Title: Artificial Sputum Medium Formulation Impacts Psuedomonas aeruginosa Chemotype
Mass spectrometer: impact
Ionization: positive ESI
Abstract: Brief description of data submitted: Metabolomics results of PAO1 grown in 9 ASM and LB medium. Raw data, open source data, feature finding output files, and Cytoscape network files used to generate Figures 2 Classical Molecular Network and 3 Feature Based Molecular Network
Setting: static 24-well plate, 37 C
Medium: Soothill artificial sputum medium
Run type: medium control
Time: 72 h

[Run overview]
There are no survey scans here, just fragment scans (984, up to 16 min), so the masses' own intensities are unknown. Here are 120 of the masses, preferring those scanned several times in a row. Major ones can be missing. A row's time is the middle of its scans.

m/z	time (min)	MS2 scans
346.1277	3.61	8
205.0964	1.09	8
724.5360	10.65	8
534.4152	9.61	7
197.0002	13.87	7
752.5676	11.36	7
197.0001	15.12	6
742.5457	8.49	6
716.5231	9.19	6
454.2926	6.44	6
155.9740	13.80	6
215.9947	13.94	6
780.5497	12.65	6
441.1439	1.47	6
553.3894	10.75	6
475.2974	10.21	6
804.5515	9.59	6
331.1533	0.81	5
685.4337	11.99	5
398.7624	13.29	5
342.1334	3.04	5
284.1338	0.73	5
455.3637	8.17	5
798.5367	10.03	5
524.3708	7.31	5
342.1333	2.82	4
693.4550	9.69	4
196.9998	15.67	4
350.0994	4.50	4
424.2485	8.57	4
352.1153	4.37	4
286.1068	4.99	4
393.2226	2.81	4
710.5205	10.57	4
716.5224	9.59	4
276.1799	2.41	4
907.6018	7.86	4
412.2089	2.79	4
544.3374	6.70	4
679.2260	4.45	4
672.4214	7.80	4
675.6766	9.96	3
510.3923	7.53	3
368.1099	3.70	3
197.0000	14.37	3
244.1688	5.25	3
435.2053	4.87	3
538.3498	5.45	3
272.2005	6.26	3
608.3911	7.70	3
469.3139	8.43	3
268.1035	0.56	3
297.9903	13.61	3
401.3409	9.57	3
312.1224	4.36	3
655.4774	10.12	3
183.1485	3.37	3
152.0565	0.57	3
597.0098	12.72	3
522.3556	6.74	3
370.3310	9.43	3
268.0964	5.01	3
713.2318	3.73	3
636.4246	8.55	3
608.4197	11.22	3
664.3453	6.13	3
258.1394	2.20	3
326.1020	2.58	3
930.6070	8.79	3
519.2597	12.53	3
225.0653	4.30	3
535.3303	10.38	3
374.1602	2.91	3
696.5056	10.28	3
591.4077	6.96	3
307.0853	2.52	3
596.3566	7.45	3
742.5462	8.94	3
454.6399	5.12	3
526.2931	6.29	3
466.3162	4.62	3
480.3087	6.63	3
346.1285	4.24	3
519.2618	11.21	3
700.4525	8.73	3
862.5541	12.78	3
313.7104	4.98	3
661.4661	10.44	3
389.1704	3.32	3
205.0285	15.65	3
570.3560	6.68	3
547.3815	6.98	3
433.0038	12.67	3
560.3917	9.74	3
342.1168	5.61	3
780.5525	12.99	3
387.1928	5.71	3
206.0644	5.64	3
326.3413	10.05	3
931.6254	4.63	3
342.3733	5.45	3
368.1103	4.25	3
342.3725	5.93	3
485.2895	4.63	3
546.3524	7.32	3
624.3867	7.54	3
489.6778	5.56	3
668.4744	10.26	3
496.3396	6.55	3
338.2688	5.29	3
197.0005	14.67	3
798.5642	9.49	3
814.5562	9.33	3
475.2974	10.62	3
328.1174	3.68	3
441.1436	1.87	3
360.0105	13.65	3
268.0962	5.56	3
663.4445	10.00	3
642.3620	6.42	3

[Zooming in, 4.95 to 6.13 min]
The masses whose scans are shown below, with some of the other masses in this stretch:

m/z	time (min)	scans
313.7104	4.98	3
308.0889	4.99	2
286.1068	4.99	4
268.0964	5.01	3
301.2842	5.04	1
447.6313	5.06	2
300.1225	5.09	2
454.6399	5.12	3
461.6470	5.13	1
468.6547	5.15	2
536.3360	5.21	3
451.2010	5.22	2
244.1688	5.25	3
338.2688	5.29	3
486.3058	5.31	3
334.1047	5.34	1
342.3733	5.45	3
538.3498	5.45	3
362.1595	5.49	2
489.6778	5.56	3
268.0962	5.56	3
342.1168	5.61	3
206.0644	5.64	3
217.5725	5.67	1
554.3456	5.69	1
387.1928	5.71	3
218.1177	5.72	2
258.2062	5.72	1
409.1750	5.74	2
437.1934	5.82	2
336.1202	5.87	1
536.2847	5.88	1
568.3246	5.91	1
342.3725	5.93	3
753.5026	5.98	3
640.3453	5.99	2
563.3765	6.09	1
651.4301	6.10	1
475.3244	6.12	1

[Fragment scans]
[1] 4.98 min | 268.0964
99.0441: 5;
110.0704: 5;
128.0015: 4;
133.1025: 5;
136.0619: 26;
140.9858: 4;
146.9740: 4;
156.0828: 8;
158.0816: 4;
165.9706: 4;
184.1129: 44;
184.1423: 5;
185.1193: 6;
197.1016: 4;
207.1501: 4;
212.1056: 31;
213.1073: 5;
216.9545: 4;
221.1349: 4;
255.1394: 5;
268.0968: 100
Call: [M+H-H2O]+ of C16H15NO4; best candidate, uncertain: Coumarin 343, O=C(O)c1cc2cc3c4c(c2oc1=O)CCCN4CCC3.

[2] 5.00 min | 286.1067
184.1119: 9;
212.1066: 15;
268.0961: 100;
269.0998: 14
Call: Elutes with scan 1, and the two masses fit one molecule, C16H15NO4, as [M+H-H2O]+ there and [M+H]+ here. Likely Coumarin 343, O=C(O)c1cc2cc3c4c(c2oc1=O)CCCN4CCC3 (C16H15NO4, [M+H]+). Likely class: Coumarins and derivatives.
Peaks:
- 184.1119 C13H14N+
- 212.1066 C14H14NO+ (C2H2O3 lost)
- 268.0961 C16H14NO3+ (H2O lost)
Structure candidates for C16H15NO4 [M+H]+, most likely first:
- 0.82 Coumarin 343, O=C(O)c1cc2cc3c4c(c2oc1=O)CCCN4CCC3
- 0.18 other

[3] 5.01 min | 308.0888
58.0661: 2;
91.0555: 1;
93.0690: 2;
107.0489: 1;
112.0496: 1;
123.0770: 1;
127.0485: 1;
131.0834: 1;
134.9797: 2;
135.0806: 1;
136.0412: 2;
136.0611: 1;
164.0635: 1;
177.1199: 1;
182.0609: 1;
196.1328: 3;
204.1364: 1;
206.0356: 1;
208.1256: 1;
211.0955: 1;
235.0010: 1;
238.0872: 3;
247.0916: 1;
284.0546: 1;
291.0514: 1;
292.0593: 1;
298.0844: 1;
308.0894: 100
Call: Comes out with scan 2, and the two masses fit one molecule, C16H15NO4, as [M+H]+ there and [M+Na]+ here. The ion is then C16H15NNaO4+.

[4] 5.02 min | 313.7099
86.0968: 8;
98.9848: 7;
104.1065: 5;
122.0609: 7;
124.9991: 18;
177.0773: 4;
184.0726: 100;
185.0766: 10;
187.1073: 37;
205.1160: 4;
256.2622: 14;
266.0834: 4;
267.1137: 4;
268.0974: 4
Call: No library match. No formula scored well. Low-mass fragments fit 86.0968 C5H12N+.

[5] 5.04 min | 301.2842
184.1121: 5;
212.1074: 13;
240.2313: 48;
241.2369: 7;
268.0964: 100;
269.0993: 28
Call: Ion formula probably C17H37N2O2+. Some main peaks are unassigned, so the spectrum may be mixed.

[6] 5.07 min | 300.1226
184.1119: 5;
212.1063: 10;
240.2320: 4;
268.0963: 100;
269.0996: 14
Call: Likely formula C17H17NO4 ([M+H]+, ion C17H18NO4+). Likely class: Coumarins and derivatives.
Peaks:
- 184.1119 C13H14N+
- 212.1063 C14H14NO+ (C3H4O3 lost)
- 268.0963 C16H14NO3+ (CH4O lost)
Structure candidates for C17H17NO4 [M+H]+, most likely first:
- 0.20 COC(=O)c1cc2cc3c4c(c2oc1=O)CCCN4CCC3 (in silico)
- 0.80 other

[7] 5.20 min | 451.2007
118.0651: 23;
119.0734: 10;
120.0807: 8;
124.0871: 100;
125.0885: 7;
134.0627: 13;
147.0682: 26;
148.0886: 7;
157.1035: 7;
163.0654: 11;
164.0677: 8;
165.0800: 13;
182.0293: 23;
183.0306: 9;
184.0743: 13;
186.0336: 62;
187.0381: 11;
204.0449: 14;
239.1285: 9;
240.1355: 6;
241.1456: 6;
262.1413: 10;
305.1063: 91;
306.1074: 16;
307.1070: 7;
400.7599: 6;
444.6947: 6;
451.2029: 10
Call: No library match. Ranked ion formulas (unconfirmed): C21H31N4O5S+ 0.09. Low-mass fragments fit 120.0807 C8H10N+, 118.0651 C8H8N+.

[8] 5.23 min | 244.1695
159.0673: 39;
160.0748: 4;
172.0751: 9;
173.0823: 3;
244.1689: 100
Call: HHQ, CCCCCCCc1cc(=O)c2ccccc2[nH]1; C16H21NO, [M+H]+. No standard was run. Likely class: Quinolines and derivatives.
Peaks:
- 159.0673 C10H9NO+•
- 160.0748 C10H10NO+ from *Cc1cc(=O)c2ccccc2[nH]1
- 172.0751 C11H10NO+ from *CCc1cc(=O)c2ccccc2[nH]1
- 244.1689 C16H22NO+ (precursor)
Structure candidates for C16H21NO [M+H]+, most likely first:
- 0.97 HHQ, CCCCCCCc1cc(=O)c2ccccc2[nH]1
- 0.03 other

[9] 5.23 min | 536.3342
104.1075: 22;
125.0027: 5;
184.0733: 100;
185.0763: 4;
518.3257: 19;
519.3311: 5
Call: Likely formula C26H50NO8P ([M+H]+, ion C26H51NO8P+). Likely class: Glycerophospholipids.
Peaks:
- 104.1075 C5H14NO+
- 518.3257 C26H49NO7P+ (H2O lost)

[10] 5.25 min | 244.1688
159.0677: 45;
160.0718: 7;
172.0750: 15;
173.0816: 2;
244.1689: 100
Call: HHQ, CCCCCCCc1cc(=O)c2ccccc2[nH]1; C16H21NO, [M+H]+. No standard was run.
Peaks:
- 159.0677 C10H9NO+•
- 172.0750 C11H10NO+ from *CCc1cc(=O)c2ccccc2[nH]1
- 244.1689 C16H22NO+ (precursor)
Structure candidates for C16H21NO [M+H]+, most likely first:
- 1.00 HHQ, CCCCCCCc1cc(=O)c2ccccc2[nH]1
- 0.00 other

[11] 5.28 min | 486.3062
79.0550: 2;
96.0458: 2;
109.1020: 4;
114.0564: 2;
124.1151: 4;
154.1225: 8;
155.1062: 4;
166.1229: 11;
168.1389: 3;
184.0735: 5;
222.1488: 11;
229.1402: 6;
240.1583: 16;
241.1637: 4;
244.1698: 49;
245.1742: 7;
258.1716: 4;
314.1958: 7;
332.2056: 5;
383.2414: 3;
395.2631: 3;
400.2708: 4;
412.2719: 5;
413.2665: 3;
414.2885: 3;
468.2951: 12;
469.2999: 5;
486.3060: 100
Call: Formula C25H43NO8 ([M+H]+), rings plus double bonds: 5. No structure assigned.
Peaks:
- 79.0550 C6H7+
- 109.1020 C8H13+
- 154.1225 C9H16NO+
- 155.1062 C9H15O2+
- 166.1229 C10H16NO+
- 168.1389 C10H18NO+
- 222.1488 C13H20NO2+
- 240.1583 C13H22NO3+
- 244.1698 C16H22NO+
- 258.1716 C13H24NO4+
- 314.1958 C16H28NO5+
- 332.2056 C16H30NO6+
- 383.2414 C21H35O6+
- 395.2631 C19H39O8+ (C6H5N lost)
- 400.2708 C21H38NO6+ (C4H6O2 lost)
- 412.2719 C22H38NO6+ (C3H6O2 lost)
- 468.2951 C25H42NO7+ (H2O lost)
- 486.3060 C25H44NO8+ (precursor)

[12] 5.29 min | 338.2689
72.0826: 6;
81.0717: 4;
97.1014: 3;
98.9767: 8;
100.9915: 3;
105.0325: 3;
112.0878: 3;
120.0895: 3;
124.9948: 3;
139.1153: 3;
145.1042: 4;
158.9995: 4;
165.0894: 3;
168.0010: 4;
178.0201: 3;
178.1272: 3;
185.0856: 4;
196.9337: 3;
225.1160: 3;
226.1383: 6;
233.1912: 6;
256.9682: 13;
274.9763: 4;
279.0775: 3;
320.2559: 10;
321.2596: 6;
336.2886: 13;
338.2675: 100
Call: Ion formula probably C20H36NO3+.

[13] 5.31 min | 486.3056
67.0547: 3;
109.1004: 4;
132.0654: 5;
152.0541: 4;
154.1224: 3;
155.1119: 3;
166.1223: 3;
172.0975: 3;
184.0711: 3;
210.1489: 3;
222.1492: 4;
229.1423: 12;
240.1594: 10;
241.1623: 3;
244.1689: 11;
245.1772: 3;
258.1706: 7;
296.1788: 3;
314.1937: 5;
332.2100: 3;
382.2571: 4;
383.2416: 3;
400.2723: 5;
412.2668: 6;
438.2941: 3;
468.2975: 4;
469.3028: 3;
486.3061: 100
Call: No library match. No formula scored well. Mass differences fit H2O to 468.2975. Low-mass fragments fit 172.0975 C8H14NO3+, 132.0654 C5H10NO3+, 109.1004 C8H13+, 67.0547 C5H7+.

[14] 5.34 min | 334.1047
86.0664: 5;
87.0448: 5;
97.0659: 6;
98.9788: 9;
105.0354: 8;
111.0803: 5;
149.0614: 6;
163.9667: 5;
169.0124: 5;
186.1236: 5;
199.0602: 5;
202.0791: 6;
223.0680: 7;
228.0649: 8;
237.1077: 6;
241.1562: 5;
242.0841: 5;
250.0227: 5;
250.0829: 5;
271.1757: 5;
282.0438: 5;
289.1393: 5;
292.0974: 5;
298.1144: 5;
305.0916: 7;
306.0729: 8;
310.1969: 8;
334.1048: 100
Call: Ion formula probably C18H17NNaO4+. Another ion of the same compound would help confirm this.

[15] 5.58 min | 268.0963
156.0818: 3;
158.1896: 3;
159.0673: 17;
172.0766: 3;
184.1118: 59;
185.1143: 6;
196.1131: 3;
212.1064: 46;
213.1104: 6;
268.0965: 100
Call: Composition C16H14NO3+; not identified further.
Peaks:
- 159.0673 C10H9NO+•
- 172.0766 C11H10NO+ (C5H4O2 lost)
- 184.1118 C13H14N+ (C3O3 lost)
- 196.1131 C14H14N+ (C2O3 lost)
- 212.1064 C14H14NO+ (C2O2 lost)
- 268.0965 C16H14NO3+ (precursor)

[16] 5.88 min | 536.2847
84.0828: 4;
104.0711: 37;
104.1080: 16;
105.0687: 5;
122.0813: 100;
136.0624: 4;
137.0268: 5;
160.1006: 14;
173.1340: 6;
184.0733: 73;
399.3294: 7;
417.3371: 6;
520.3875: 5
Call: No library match. No formula scored well. Low-mass fragments fit 122.0813 C4H12NO3+, 104.0711 C4H10NO2+.

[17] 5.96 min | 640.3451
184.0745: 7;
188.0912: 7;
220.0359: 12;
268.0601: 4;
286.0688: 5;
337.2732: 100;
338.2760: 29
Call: Likely formula C29H54NO12P ([M+H]+, ion C29H55NO12P+).
Peaks:
- 188.0912 C8H14NO4+
- 220.0359 C7H11NO5P+
- 268.0601 C15H10NO4+
- 286.0688 C8H17NO8P+
- 337.2732 C21H37O3+
Structure candidates for C29H54NO12P [M+H]+, most likely first:
- 0.19 CCCCCC=CCC=CCCCCCCCC(=O)OC(CO)COP(=O)(O)OCCNCC1(O)OCC(O)C(O)C1O
- 0.18 CCCCCC=CCC=CCCCCCCCC(=O)OCC(O)COP(=O)(O)OCCNCC1(O)OCC(O)C(O)C1O
- 0.63 other

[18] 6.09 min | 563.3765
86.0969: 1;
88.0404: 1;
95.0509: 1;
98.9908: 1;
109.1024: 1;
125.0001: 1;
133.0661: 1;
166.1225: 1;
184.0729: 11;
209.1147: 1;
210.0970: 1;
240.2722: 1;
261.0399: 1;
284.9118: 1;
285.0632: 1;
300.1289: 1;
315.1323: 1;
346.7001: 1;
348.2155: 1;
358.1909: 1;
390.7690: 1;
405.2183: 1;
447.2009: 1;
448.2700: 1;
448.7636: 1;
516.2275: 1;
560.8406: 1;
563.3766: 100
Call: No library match. No formula scored well. Low-mass fragments fit 86.0969 C5H12N+.

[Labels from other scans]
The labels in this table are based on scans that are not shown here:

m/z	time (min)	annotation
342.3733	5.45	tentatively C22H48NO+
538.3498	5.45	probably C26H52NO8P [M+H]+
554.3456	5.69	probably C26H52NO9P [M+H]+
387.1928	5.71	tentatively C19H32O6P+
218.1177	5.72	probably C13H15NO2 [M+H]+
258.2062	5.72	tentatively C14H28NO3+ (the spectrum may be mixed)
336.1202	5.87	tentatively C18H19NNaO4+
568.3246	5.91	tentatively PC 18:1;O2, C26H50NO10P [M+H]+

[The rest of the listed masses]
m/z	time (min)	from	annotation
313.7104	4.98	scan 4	unlabelled
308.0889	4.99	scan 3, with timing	probably [M+Na]+ of the molecule that gives 286.1068 (likely Coumarin 343), usually a lab contaminant
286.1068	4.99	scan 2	likely Coumarin 343, C16H15NO4 [M+H]+, usually a lab contaminant
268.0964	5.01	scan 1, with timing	probably [M+H-H2O]+ of the molecule that gives 286.1068 (likely Coumarin 343), usually a lab contaminant
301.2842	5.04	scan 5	tentatively C17H37N2O2+ (the spectrum may be mixed)
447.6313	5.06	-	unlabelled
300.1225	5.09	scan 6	probably C17H17NO4 [M+H]+
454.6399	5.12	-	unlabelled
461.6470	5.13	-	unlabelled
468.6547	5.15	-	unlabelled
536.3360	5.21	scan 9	probably C26H50NO8P [M+H]+
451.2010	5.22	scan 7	unlabelled
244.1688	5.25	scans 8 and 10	HHQ, C16H21NO [M+H]+
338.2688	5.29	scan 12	tentatively C20H36NO3+
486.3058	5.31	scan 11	probably C25H43NO8 [M+H]+
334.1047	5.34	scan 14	tentatively C18H17NNaO4+
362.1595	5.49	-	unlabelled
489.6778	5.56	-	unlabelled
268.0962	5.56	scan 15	C16H14NO3+
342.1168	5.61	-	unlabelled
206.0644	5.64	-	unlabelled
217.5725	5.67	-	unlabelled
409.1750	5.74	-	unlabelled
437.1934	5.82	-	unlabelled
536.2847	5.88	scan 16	unlabelled
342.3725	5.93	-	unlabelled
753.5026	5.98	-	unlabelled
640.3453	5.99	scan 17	probably C29H54NO12P [M+H]+
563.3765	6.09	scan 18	unlabelled
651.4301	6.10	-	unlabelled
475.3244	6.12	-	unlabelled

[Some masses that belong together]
- At 4.99 min, 3 masses probably come from one molecule, likely Coumarin 343 (C16H15NO4), usually a lab contaminant: 286.1068 [M+H]+, 308.0889 [M+Na]+ and 268.0964 [M+H-H2O]+.